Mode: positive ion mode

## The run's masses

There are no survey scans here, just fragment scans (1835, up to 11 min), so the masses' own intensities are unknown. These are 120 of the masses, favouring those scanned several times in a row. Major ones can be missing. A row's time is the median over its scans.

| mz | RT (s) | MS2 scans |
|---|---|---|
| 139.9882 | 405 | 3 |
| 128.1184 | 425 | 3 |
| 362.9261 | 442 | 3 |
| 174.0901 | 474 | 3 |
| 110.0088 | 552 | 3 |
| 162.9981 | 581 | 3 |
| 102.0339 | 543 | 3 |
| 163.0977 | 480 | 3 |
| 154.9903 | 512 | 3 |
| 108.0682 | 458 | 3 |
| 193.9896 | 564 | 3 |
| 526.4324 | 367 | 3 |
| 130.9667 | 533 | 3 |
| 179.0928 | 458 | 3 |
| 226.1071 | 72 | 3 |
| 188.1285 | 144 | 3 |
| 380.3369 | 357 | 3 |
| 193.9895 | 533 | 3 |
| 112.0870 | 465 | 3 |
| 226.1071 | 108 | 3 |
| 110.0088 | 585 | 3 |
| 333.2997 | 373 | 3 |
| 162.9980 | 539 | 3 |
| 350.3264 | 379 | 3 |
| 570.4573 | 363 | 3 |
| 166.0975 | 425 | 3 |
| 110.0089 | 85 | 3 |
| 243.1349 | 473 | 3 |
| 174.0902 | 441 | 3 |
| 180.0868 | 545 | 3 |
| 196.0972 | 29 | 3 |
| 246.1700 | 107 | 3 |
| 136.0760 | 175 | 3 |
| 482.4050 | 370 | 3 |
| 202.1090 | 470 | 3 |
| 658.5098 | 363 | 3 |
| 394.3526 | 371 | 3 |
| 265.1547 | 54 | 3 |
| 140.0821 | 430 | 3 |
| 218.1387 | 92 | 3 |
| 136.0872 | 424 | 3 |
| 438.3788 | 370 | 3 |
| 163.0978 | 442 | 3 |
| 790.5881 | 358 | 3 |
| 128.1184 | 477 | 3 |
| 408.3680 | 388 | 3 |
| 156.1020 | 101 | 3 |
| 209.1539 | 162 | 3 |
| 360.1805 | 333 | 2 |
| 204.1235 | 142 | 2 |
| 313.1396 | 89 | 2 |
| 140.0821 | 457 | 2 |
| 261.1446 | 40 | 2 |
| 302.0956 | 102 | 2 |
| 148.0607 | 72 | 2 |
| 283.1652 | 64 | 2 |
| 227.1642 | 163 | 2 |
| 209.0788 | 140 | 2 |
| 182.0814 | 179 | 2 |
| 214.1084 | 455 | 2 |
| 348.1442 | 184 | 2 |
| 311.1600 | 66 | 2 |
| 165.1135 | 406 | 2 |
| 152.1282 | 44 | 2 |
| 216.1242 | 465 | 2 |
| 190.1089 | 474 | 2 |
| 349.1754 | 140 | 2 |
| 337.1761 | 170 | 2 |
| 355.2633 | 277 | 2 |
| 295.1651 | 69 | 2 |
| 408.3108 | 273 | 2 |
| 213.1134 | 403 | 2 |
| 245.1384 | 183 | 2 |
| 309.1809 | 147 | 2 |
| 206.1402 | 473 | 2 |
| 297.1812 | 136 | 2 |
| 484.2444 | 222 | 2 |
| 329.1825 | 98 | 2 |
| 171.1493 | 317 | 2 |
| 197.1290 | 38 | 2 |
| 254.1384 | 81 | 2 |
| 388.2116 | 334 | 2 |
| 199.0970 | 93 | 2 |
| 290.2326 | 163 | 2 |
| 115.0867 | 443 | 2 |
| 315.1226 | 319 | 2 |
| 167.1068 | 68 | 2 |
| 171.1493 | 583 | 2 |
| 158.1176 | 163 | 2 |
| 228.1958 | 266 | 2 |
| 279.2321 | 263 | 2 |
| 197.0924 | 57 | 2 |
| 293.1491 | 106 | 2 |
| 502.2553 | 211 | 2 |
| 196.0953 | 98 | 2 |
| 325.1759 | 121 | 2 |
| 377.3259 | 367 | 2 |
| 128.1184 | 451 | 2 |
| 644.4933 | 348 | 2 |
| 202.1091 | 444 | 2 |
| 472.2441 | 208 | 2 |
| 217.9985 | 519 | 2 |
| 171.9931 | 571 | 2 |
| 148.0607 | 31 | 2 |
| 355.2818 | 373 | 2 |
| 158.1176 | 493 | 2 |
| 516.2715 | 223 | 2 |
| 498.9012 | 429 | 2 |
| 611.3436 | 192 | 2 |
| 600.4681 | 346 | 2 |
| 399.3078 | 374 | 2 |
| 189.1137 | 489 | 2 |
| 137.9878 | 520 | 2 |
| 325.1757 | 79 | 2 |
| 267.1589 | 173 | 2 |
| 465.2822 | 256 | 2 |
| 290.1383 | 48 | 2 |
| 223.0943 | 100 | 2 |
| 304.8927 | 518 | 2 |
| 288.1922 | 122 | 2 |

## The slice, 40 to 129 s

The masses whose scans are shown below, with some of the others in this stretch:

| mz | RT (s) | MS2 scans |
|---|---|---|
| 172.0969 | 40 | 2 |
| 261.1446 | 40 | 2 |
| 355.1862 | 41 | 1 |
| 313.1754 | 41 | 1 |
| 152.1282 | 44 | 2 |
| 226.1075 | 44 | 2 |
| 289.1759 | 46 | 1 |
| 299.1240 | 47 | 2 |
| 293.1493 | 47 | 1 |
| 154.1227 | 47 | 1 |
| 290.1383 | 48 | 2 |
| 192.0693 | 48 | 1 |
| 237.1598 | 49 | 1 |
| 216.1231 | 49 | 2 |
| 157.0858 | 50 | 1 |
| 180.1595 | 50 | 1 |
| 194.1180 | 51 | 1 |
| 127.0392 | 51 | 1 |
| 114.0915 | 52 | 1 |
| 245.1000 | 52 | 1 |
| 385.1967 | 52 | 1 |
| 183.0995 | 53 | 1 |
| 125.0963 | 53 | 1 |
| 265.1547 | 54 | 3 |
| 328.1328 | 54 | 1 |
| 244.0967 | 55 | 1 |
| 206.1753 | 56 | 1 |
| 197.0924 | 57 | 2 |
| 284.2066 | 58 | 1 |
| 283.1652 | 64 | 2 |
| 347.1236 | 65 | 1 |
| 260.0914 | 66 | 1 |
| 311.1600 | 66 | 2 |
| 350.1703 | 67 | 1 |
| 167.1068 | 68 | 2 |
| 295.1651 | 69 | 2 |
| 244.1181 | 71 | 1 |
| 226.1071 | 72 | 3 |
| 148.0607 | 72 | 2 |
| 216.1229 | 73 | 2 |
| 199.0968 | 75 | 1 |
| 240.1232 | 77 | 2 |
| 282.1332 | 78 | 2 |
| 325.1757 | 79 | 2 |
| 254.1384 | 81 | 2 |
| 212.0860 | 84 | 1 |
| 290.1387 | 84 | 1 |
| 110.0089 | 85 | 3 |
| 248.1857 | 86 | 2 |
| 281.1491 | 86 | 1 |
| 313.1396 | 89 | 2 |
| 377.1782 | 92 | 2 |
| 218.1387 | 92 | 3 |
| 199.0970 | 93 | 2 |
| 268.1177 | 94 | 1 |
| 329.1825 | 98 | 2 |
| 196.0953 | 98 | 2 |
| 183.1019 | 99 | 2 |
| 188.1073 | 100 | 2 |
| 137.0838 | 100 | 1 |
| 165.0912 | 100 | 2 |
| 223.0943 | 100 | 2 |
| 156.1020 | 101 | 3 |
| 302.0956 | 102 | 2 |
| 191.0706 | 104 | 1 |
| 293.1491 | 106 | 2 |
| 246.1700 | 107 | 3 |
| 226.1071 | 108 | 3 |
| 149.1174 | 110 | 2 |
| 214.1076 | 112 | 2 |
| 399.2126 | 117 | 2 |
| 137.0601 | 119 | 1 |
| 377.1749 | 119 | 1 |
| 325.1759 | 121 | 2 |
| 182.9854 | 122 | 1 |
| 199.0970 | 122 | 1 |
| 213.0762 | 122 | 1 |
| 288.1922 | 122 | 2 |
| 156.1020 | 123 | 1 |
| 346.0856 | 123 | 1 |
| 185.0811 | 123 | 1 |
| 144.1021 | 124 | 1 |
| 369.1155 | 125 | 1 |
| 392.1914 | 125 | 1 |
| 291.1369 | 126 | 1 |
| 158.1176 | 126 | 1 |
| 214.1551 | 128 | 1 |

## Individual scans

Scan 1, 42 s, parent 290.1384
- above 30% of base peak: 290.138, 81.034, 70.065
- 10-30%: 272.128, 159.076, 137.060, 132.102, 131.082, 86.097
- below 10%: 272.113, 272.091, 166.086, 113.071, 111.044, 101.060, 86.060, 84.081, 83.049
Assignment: Best ion formula, uncertain: C16H20NO4+. This spectrum alone may not be enough to confirm it.
Candidates for C16H19NO4 [M+H]+, with the chance of each:
  3'-Demethoxypiplartine, COc1ccc(C=CC(=O)N2CCCCC2=O)cc1OC (44%)
  something else (56%)
Fragment ions:
  m/z 290.138 precursor
  m/z 272.128 C16H18NO3+ (H2O lost)
  m/z 166.086 C9H12NO2+ (C7H8O2 lost)
  m/z 137.060 C8H9O2+ (C8H11NO2 lost)
  m/z 132.102 C6H14NO2+ (C10H6O2 lost)
  m/z 111.044 C6H7O2+ (C10H13NO2 lost)
  m/z 101.060 C5H9O2+ (C11H11NO2 lost)
  m/z 86.097 C5H12N+
  m/z 86.060 C4H8NO+
  m/z 84.081 C5H10N+
  m/z 83.049 C5H7O+
  m/z 81.034 C5H5O+
  m/z 70.065 C4H8N+

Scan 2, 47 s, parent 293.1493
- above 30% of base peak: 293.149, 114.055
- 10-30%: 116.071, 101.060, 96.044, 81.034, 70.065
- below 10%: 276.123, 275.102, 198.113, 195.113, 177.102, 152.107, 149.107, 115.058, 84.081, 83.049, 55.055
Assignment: Likely formula C15H20N2O4 ([M+H]+, ion C15H21N2O4+). A better scan would help confirm this.
Fragment ions:
  m/z 293.149 precursor
  m/z 276.123 C15H18NO4+ (NH3 lost)
  m/z 198.113 C10H16NO3+ (C5H5NO lost)
  m/z 195.113 C10H15N2O2+ (C5H6O2 lost)
  m/z 177.102 C10H13N2O+ (C5H8O3 lost)
  m/z 152.107 C9H14NO+ (C6H7NO3 lost)
  m/z 149.107 C9H13N2+ (C6H8O4 lost)
  m/z 116.071 C5H10NO2+ (C10H11NO2 lost)
  m/z 114.055 C5H8NO2+ (C10H13NO2 lost)
  m/z 101.060 C5H9O2+ (C10H12N2O2 lost)
  m/z 96.044 C5H6NO+ (C10H15NO3 lost)
  m/z 84.081 C5H10N+
  m/z 83.049 C5H7O+
  m/z 81.034 C5H5O+
  m/z 70.065 C4H8N+
  m/z 55.055 C4H7+

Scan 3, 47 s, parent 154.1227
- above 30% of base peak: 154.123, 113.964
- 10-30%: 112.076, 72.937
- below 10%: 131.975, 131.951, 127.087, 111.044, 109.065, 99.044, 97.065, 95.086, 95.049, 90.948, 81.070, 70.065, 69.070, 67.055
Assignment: Composition C9H16NO+; not identified further.

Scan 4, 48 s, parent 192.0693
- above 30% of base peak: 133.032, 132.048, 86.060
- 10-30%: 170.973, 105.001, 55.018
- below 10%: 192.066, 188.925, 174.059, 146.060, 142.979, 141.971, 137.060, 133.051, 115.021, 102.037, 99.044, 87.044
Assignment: [M+H]+ of C7H13NO3S, probably 3-(2-acetamidoethylsulfanyl)propanoic acid, CC(=O)NCCSCCC(=O)O. Likely class: Carboxylic acids and derivatives.
Candidates for C7H13NO3S [M+H]+, with the chance of each:
  3-(2-acetamidoethylsulfanyl)propanoic acid, CC(=O)NCCSCCC(=O)O (71%)
  something else (29%)
Fragment ions:
  m/z 174.059 C7H12NO2S+ (H2O lost)
  m/z 133.032 C5H9O2S+ (piece *CCSCCC(=O)O)
  m/z 132.048 C5H10NOS+ (piece *CSCCNC(C)=O)
  m/z 115.021 C5H7OS+ (C2H7NO2 lost)
  m/z 105.001 C3H5O2S+ (C4H9NO lost)
  m/z 102.037 C4H8NS+ (C3H6O3 lost)
  m/z 87.044 C4H7O2+ (C3H7NOS lost)
  m/z 86.060 C4H8NO+ (piece *CCNC(C)=O)
  m/z 55.018 C3H3O+ (C4H11NO2S lost)

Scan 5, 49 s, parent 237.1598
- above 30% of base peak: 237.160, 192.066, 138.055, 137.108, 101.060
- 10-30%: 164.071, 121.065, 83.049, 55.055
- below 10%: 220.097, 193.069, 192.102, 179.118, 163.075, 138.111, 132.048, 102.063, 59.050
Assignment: Best ion formula, uncertain: C13H21N2O2+.
Fragment ions:
  m/z 237.160 precursor
  m/z 192.102 C11H14NO2+ (C2H7N lost)
  m/z 164.071 C9H10NO2+ (C4H11N lost)
  m/z 138.055 C7H8NO2+ (C6H13N lost)
  m/z 137.108 C8H13N2+ (C5H8O2 lost)
  m/z 121.065 C8H9O+ (C5H12N2O lost)
  m/z 101.060 C5H9O2+ (C8H12N2 lost)
  m/z 83.049 C5H7O+ (C8H14N2O lost)
  m/z 59.050 C3H7O+ (C10H14N2O lost)
  m/z 55.055 C4H7+ (C9H14N2O2 lost)

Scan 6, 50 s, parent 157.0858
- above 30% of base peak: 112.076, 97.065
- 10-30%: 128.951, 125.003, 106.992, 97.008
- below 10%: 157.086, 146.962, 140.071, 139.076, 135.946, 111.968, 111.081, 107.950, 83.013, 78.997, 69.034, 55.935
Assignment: Likely formula C8H12O3 ([M+H]+, ion C8H13O3+). Much of the strong signal is not assigned to this ion.

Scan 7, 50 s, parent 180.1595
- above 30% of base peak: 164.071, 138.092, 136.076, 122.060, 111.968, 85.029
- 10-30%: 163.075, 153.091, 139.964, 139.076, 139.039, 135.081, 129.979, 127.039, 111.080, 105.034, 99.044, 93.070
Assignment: Reads as inorganic or metal-containing ion. A better scan would help confirm this.

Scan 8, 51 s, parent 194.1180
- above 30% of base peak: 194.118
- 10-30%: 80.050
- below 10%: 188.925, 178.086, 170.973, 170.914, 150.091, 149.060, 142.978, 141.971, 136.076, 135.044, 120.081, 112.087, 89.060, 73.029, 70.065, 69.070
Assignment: Composition C11H16NO2+; not identified further. A better scan would help confirm this.
Fragment ions:
  m/z 194.118 precursor
  m/z 178.086 C10H12NO2+ (CH4 lost)
  m/z 150.091 C9H12NO+ (C2H4O lost)
  m/z 149.060 C9H9O2+ (C2H7N lost)
  m/z 136.076 C8H10NO+ (C3H6O lost)
  m/z 135.044 C8H7O2+ (C3H9N lost)
  m/z 120.081 C8H10N+ (C3H6O2 lost)
  m/z 80.050 C5H6N+ (C6H10O2 lost)
  m/z 73.029 C3H5O2+ (C8H11N lost)
  m/z 70.065 C4H8N+ (C7H8O2 lost)
  m/z 69.070 C5H9+ (C6H7NO2 lost)

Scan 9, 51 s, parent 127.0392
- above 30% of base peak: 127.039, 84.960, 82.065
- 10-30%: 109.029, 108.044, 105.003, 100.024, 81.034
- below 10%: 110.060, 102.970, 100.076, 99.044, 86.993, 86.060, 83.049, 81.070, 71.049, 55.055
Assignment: Best ion formula, uncertain: C6H7O3+. A better scan would help confirm this. Much of the strong signal is not assigned to this ion.

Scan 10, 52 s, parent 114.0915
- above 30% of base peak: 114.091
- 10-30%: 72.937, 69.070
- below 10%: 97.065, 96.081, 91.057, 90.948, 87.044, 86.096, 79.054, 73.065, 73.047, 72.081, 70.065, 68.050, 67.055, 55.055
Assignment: Tentatively Caprolactam, OC1=NCCCCC1 (C6H11NO, [M+H]+).
Candidates, with the chance of each:
  Caprolactam, OC1=NCCCCC1 as [M+H]+ (65%)
  Aminocaproic acid, NCCCCCC(=O)O as [M+H-H2O]+ (4%)
  something else (31%)
Fragment ions:
  m/z 114.091 precursor
  m/z 97.065 C6H9O+ (NH3 lost)
  m/z 96.081 C6H10N+ (H2O lost)
  m/z 86.096 C5H12N+ (CO lost)
  m/z 79.054 C6H7+ (H2O + NH3 lost)
  m/z 73.065 C4H9O+ (C2H3N lost)
  m/z 72.081 C4H10N+ (C2H2O lost)
  m/z 70.065 C4H8N+ (C2H4O lost)
  m/z 69.070 C5H9+ (CH3NO lost)
  m/z 68.050 C4H6N+ (C2H6O lost)
  m/z 67.055 C5H7+ (CH5NO lost)
  m/z 55.055 C4H7+ (C2H5NO lost)

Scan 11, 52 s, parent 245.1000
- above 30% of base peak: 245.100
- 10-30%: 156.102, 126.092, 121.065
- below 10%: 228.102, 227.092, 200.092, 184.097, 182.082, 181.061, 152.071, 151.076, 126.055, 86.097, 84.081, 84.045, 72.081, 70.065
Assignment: By mass alone: 152.071 C8H10NO2+, 126.092 C7H12NO+, 126.055 C6H8NO2+, 121.065 C8H9O+, 86.097 C5H12N+, 84.081 C5H10N+, 84.045 C4H6NO+, 72.081 C4H10N+, 70.065 C4H8N+. No formula scored well. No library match.

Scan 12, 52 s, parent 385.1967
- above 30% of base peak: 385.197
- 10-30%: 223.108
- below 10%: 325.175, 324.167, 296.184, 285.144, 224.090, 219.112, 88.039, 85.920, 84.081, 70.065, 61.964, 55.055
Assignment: Mass differences fit C2H4O2 to 325.175. Candidate ion formulas, none certain: C18H29N2O7+, score 0.60. Top candidate: [M+H]+ of C18H28N2O7. If C18H29N2O7+: fragments: 325.175 C16H25N2O5+, 285.144 C13H21N2O5+, 223.108 C11H15N2O3+, 219.112 C12H15N2O2+, 88.039 C3H6NO2+, 84.081 C5H10N+, 70.065 C4H8N+, 55.055 C4H7+. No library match.

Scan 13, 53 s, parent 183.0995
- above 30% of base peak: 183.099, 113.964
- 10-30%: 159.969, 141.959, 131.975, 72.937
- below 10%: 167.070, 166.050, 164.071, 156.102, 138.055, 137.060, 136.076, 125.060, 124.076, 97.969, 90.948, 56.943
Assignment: Reads as inorganic or metal-containing ion.

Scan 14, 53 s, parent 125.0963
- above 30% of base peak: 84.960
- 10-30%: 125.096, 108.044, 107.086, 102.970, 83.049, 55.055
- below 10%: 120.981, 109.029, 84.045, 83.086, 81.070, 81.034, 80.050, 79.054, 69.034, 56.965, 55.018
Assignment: Likely formula C8H12O ([M+H]+, ion C8H13O+). Much of the strong signal is not assigned to this ion.

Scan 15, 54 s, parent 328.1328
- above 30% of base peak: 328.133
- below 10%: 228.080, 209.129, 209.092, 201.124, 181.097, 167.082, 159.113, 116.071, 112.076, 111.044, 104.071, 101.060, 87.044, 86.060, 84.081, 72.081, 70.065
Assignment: Candidate ion formulas, none certain: C14H22N3O4S+, score 0.70. Top candidate: [M+H]+ of C14H21N3O4S. If C14H22N3O4S+: fragments: 228.080 C9H14N3O2S+, 209.129 C11H17N2O2+, 209.092 C10H13N2O3+, 201.124 C9H17N2O3+, 181.097 C9H13N2O2+, 167.082 C8H11N2O2+, 159.113 C7H15N2O2+, 116.071 C5H10NO2+, 112.076 C6H10NO+, 111.044 C6H7O2+, 104.071 C4H10NO2+, 101.060 C5H9O2+, 87.044 C4H7O2+, 86.060 C4H8NO+, 84.081 C5H10N+, 72.081 C4H10N+, 70.065 C4H8N+. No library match.

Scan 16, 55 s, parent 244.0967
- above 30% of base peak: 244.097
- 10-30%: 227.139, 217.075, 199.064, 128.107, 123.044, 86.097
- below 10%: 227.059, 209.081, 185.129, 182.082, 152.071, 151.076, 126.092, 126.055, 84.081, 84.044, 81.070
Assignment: Best ion formula, uncertain: C14H14NO3+. A better scan would help confirm this.

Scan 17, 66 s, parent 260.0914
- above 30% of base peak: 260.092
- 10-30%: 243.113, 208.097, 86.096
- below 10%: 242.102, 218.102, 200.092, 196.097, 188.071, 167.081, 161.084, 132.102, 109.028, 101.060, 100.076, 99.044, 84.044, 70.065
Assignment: By mass alone: 167.081 C8H11N2O2+, 132.102 C6H14NO2+, 109.028 C6H5O2+, 101.060 C5H9O2+, 99.044 C5H7O2+, 86.096 C5H12N+, 84.044 C4H6NO+, 70.065 C4H8N+. No formula scored well. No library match.

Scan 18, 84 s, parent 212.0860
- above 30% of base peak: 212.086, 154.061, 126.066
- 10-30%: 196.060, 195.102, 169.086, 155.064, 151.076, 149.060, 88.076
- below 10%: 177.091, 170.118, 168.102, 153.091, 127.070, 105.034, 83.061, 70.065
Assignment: Likely formula C8H10N4O3 ([M+H]+, ion C8H11N4O3+). What was isolated is the M+1 isotope of that ion.

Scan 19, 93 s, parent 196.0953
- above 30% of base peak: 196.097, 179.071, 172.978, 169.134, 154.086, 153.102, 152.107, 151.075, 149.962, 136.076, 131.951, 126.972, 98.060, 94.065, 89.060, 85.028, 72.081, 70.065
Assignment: By mass alone: 154.086 C8H12NO2+, 152.107 C9H14NO+, 136.076 C8H10NO+, 98.060 C5H8NO+, 94.065 C6H8N+, 89.060 C4H9O2+, 85.028 C4H5O2+, 72.081 C4H10N+, 70.065 C4H8N+. No formula scored well. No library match.

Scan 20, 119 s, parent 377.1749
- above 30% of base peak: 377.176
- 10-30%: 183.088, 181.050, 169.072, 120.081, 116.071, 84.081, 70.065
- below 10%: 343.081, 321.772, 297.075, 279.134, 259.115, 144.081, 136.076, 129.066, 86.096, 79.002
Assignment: Best ion formula, uncertain: C15H26N3O8+. What was isolated is the M+1 isotope of that ion.

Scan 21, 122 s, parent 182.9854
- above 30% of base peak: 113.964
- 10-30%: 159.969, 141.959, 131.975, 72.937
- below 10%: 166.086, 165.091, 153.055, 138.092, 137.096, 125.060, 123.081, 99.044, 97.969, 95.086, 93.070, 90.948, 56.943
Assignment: Reads as inorganic or metal-containing ion.

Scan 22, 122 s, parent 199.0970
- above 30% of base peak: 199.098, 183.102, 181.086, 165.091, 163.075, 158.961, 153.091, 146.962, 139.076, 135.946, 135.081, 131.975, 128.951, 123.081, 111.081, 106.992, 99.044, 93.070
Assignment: Mass differences fit H2O to 181.086, 2 H2O to 163.075, CH2O2 to 153.091, CH2O2 + H2O to 135.081. By mass alone: 165.091 C10H13O2+, 139.076 C8H11O2+, 135.081 C9H11O+, 123.081 C8H11O+, 111.081 C7H11O+, 99.044 C5H7O2+, 93.070 C7H9+. No formula scored well. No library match.

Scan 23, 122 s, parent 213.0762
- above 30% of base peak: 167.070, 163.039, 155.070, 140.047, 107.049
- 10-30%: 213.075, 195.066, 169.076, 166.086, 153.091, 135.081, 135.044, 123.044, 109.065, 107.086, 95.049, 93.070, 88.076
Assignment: Tentatively Danielone, COc1cc(C(=O)CO)cc(OC)c1O (C10H12O5, [M+H]+).
Candidates for C10H12O5 [M+H]+, with the chance of each:
  Danielone, COc1cc(C(=O)CO)cc(OC)c1O (63%)
  something else (37%)
Fragment ions:
  m/z 213.075 precursor
  m/z 195.066 C10H11O4+ (H2O lost)
  m/z 167.070 C9H11O3+ (CH2O2 lost)
  m/z 163.039 C9H7O3+
  m/z 155.070 C8H11O3+ (C2H2O2 lost)
  m/z 140.047 C7H8O3+•
  m/z 135.081 C9H11O+ (CH2O4 lost)
  m/z 135.044 C8H7O2+ (C2H6O3 lost)
  m/z 123.044 C7H7O2+ (C3H6O3 lost)
  m/z 109.065 C7H9O+ (C3H4O4 lost)
  m/z 107.086 C8H11+ (C2H2O5 lost)
  m/z 107.049 C7H7O+ (C3H6O4 lost)
  m/z 95.049 C6H7O+ (C4H6O4 lost)
  m/z 93.070 C7H9+ (C3H4O5 lost)

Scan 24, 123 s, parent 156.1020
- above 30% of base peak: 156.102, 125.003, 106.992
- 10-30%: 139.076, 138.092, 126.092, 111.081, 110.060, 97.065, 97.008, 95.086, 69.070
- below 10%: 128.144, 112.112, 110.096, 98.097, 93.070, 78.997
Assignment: Likely formula C8H13NO2 ([M+H]+, ion C8H14NO2+).
Fragment ions:
  m/z 156.102 precursor
  m/z 139.076 C8H11O2+ (NH3 lost)
  m/z 138.092 C8H12NO+ (H2O lost)
  m/z 126.092 C7H12NO+ (CH2O lost)
  m/z 112.112 C7H14N+ (CO2 lost)
  m/z 111.081 C7H11O+ (CH3NO lost)
  m/z 110.096 C7H12N+ (CH2O2 lost)
  m/z 110.060 C6H8NO+ (C2H6O lost)
  m/z 98.097 C6H12N+ (C2H2O2 lost)
  m/z 97.065 C6H9O+ (C2H5NO lost)
  m/z 95.086 C7H11+ (CH3NO2 lost)
  m/z 93.070 C7H9+ (CH5NO2 lost)
  m/z 69.070 C5H9+ (C3H5NO2 lost)

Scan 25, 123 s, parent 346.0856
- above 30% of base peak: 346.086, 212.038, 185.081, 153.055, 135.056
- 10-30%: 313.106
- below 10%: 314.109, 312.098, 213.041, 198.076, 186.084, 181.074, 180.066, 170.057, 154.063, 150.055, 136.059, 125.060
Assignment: Likely formula C16H15N3O4S ([M+H]+, ion C16H16N3O4S+). Likely class: Benzimidazoles.
Fragment ions:
  m/z 346.086 precursor
  m/z 313.106 C16H15N3O4+•
  m/z 212.038 C9H10NO3S+ (C7H6N2O lost)
  m/z 180.066 C9H10NO3+ (C7H6N2OS lost)
  m/z 153.055 C8H9O3+ (C8H7N3OS lost)
  m/z 150.055 C8H8NO2+ (C8H8N2O2S lost)
  m/z 135.056 C7H7N2O+
  m/z 125.060 C7H9O2+

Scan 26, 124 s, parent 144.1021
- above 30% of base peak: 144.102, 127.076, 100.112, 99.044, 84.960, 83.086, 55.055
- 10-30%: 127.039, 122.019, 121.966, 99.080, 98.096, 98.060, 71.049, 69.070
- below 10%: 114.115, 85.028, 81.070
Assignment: Best ion formula, uncertain: C7H14NO2+. Possibly formed in the source.
Fragment ions:
  m/z 144.102 precursor
  m/z 127.076 C7H11O2+ (NH3 lost)
  m/z 100.112 C6H14N+ (CO2 lost)
  m/z 99.080 C6H11O+ (CH3NO lost)
  m/z 99.044 C5H7O2+ (C2H7N lost)
  m/z 98.096 C6H12N+ (CH2O2 lost)
  m/z 98.060 C5H8NO+ (C2H6O lost)
  m/z 85.028 C4H5O2+ (C3H9N lost)
  m/z 83.086 C6H11+ (CH3NO2 lost)
  m/z 81.070 C6H9+ (CH5NO2 lost)
  m/z 71.049 C4H7O+ (C3H7NO lost)
  m/z 69.070 C5H9+ (C2H5NO2 lost)
  m/z 55.055 C4H7+ (C3H7NO2 lost)

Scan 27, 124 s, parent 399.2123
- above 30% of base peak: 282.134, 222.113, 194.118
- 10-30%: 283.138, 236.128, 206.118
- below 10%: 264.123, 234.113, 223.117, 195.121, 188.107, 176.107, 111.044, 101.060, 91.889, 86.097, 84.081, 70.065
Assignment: Best ion formula, uncertain: C19H31N2O7+.
Fragment ions:
  m/z 282.134 C14H20NO5+ (C5H11NO2 lost)
  m/z 264.123 C14H18NO4+ (C5H13NO3 lost)
  m/z 236.128 C13H18NO3+ (C6H13NO4 lost)
  m/z 234.113 C13H16NO3+ (C6H15NO4 lost)
  m/z 222.113 C12H16NO3+ (C7H15NO4 lost)
  m/z 206.118 C12H16NO2+ (C7H15NO5 lost)
  m/z 194.118 C11H16NO2+
  m/z 111.044 C6H7O2+
  m/z 70.065 C4H8N+

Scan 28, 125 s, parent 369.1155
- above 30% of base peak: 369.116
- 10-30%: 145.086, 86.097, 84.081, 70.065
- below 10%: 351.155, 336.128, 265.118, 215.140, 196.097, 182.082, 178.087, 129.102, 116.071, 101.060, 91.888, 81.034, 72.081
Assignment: By mass alone: 145.086 C7H13O3+, 129.102 C6H13N2O+, 116.071 C5H10NO2+, 101.060 C5H9O2+, 86.097 C5H12N+, 84.081 C5H10N+, 81.034 C5H5O+, 72.081 C4H10N+, 70.065 C4H8N+. Candidate ion formulas, none certain: C13H17N6O7+, score 0.15; C13H25N2O6S2+, score 0.11. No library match.

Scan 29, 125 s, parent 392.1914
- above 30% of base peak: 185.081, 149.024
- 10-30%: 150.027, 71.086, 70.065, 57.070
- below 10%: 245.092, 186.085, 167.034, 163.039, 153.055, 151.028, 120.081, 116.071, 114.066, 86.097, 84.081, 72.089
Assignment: Best ion formula, uncertain: C17H30NO9+.
Fragment ions:
  m/z 185.081 C9H13O4+
  m/z 167.034 C8H7O4+
  m/z 163.039 C9H7O3+
  m/z 153.055 C8H9O3+
  m/z 149.024 C8H5O3+
  m/z 71.086 C5H11+
  m/z 57.070 C4H9+

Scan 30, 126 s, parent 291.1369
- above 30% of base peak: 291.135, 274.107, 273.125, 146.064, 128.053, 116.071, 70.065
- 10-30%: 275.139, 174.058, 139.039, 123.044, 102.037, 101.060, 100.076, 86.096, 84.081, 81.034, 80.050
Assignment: By mass alone: 123.044 C7H7O2+, 116.071 C5H10NO2+, 101.060 C5H9O2+, 100.076 C5H10NO+, 86.096 C5H12N+, 84.081 C5H10N+, 81.034 C5H5O+, 80.050 C5H6N+, 70.065 C4H8N+. No formula scored well. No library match.

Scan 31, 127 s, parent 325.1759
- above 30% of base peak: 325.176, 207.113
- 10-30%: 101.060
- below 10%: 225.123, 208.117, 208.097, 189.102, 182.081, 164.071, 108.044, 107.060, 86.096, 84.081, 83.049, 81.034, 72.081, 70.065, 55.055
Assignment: Best ion formula, uncertain: C16H25N2O5+. A better scan would help confirm this.
Fragment ions:
  m/z 325.176 precursor
  m/z 225.123 C11H17N2O3+ (C5H8O2 lost)
  m/z 208.097 C11H14NO3+ (C5H11NO2 lost)
  m/z 207.113 C11H15N2O2+ (C5H10O3 lost)
  m/z 189.102 C11H13N2O+ (C5H12O4 lost)
  m/z 107.060 C6H7N2+
  m/z 101.060 C5H9O2+
  m/z 86.096 C5H12N+
  m/z 84.081 C5H10N+
  m/z 83.049 C5H7O+
  m/z 81.034 C5H5O+
  m/z 70.065 C4H8N+
  m/z 55.055 C4H7+

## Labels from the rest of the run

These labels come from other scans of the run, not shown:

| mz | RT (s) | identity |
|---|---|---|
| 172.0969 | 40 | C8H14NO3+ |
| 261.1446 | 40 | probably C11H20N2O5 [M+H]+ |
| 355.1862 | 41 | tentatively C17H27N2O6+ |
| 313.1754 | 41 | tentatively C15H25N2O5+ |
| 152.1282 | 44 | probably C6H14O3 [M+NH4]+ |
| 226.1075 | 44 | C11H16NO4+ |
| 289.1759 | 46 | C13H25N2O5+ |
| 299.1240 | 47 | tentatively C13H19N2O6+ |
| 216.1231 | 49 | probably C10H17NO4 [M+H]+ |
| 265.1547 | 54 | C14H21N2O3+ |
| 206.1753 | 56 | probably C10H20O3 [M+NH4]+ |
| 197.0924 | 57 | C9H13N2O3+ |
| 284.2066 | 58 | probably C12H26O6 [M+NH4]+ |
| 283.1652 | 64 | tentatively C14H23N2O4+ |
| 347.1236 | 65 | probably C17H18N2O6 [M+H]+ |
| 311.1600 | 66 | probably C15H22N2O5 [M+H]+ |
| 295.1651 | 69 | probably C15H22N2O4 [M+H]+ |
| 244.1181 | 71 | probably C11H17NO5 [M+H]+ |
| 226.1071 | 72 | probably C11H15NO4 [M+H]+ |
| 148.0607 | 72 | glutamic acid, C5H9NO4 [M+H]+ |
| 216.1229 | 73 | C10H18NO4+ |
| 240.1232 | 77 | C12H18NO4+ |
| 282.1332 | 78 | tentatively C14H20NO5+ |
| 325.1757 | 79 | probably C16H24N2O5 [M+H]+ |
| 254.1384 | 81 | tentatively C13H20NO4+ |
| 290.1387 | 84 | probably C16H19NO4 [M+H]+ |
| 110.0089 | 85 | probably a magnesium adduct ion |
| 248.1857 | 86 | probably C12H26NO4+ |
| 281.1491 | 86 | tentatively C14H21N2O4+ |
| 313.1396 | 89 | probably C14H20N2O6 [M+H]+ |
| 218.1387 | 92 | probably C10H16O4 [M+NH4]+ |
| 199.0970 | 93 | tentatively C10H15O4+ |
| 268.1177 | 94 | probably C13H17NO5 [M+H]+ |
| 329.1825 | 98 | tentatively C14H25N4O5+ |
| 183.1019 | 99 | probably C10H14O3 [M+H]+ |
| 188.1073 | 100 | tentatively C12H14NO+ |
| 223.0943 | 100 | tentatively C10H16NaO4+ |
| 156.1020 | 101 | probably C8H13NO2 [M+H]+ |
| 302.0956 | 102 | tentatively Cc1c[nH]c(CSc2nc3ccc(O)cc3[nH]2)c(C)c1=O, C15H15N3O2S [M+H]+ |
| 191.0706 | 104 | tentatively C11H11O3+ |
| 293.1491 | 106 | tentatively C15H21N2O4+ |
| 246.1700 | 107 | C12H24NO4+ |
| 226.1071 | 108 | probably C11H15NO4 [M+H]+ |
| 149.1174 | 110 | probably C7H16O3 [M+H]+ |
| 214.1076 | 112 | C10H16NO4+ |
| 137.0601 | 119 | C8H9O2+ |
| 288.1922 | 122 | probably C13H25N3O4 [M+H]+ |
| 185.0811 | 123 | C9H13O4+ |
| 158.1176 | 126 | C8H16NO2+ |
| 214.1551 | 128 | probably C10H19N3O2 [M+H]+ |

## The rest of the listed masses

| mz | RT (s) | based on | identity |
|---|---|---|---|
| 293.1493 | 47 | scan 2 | probably C15H20N2O4 [M+H]+ |
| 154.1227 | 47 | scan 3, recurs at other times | probably C9H16NO+ (perhaps background, or a peak's tail) |
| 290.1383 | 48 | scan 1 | tentatively C16H20NO4+ |
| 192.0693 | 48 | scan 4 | likely 3-(2-acetamidoethylsulfanyl)propanoic acid, C7H13NO3S [M+H]+ |
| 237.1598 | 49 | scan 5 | tentatively C13H21N2O2+ |
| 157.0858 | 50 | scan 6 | probably C8H12O3 [M+H]+ (the spectrum may be mixed) |
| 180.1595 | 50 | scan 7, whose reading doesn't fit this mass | unassigned |
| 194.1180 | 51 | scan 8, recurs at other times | probably C11H16NO2+ (perhaps background, or a peak's tail) |
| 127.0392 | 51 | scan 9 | tentatively C6H7O3+ (the spectrum may be mixed) |
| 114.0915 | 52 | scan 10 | tentatively Caprolactam, C6H11NO [M+H]+, usually a lab contaminant |
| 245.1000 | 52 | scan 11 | unassigned |
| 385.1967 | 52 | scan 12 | unassigned |
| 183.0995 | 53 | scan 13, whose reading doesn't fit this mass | unassigned |
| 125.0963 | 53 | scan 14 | probably C8H12O [M+H]+ (the spectrum may be mixed) |
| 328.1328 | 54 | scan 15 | unassigned |
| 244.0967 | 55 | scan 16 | tentatively C14H14NO3+ |
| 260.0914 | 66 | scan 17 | unassigned |
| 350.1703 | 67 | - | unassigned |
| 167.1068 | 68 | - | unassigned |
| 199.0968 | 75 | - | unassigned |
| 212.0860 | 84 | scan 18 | perhaps an isotope peak of C8H11N4O3+ |
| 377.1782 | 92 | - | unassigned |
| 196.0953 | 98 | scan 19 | unassigned |
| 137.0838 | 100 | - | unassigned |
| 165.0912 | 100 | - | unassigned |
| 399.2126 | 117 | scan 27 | tentatively C19H31N2O7+ |
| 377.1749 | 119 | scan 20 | perhaps an isotope peak of C15H26N3O8+ |
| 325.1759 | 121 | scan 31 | tentatively C16H25N2O5+ |
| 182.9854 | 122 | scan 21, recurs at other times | probably an inorganic or metal-containing ion (perhaps background, or a peak's tail) |
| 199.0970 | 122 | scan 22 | unassigned |
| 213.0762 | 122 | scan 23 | tentatively Danielone, C10H12O5 [M+H]+ |
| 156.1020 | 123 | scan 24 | probably C8H13NO2 [M+H]+ |
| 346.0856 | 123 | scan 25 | probably C16H15N3O4S [M+H]+ |
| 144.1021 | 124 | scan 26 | tentatively C7H14NO2+ |
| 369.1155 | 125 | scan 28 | unassigned |
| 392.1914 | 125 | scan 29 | tentatively C17H30NO9+ |
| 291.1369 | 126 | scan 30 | unassigned |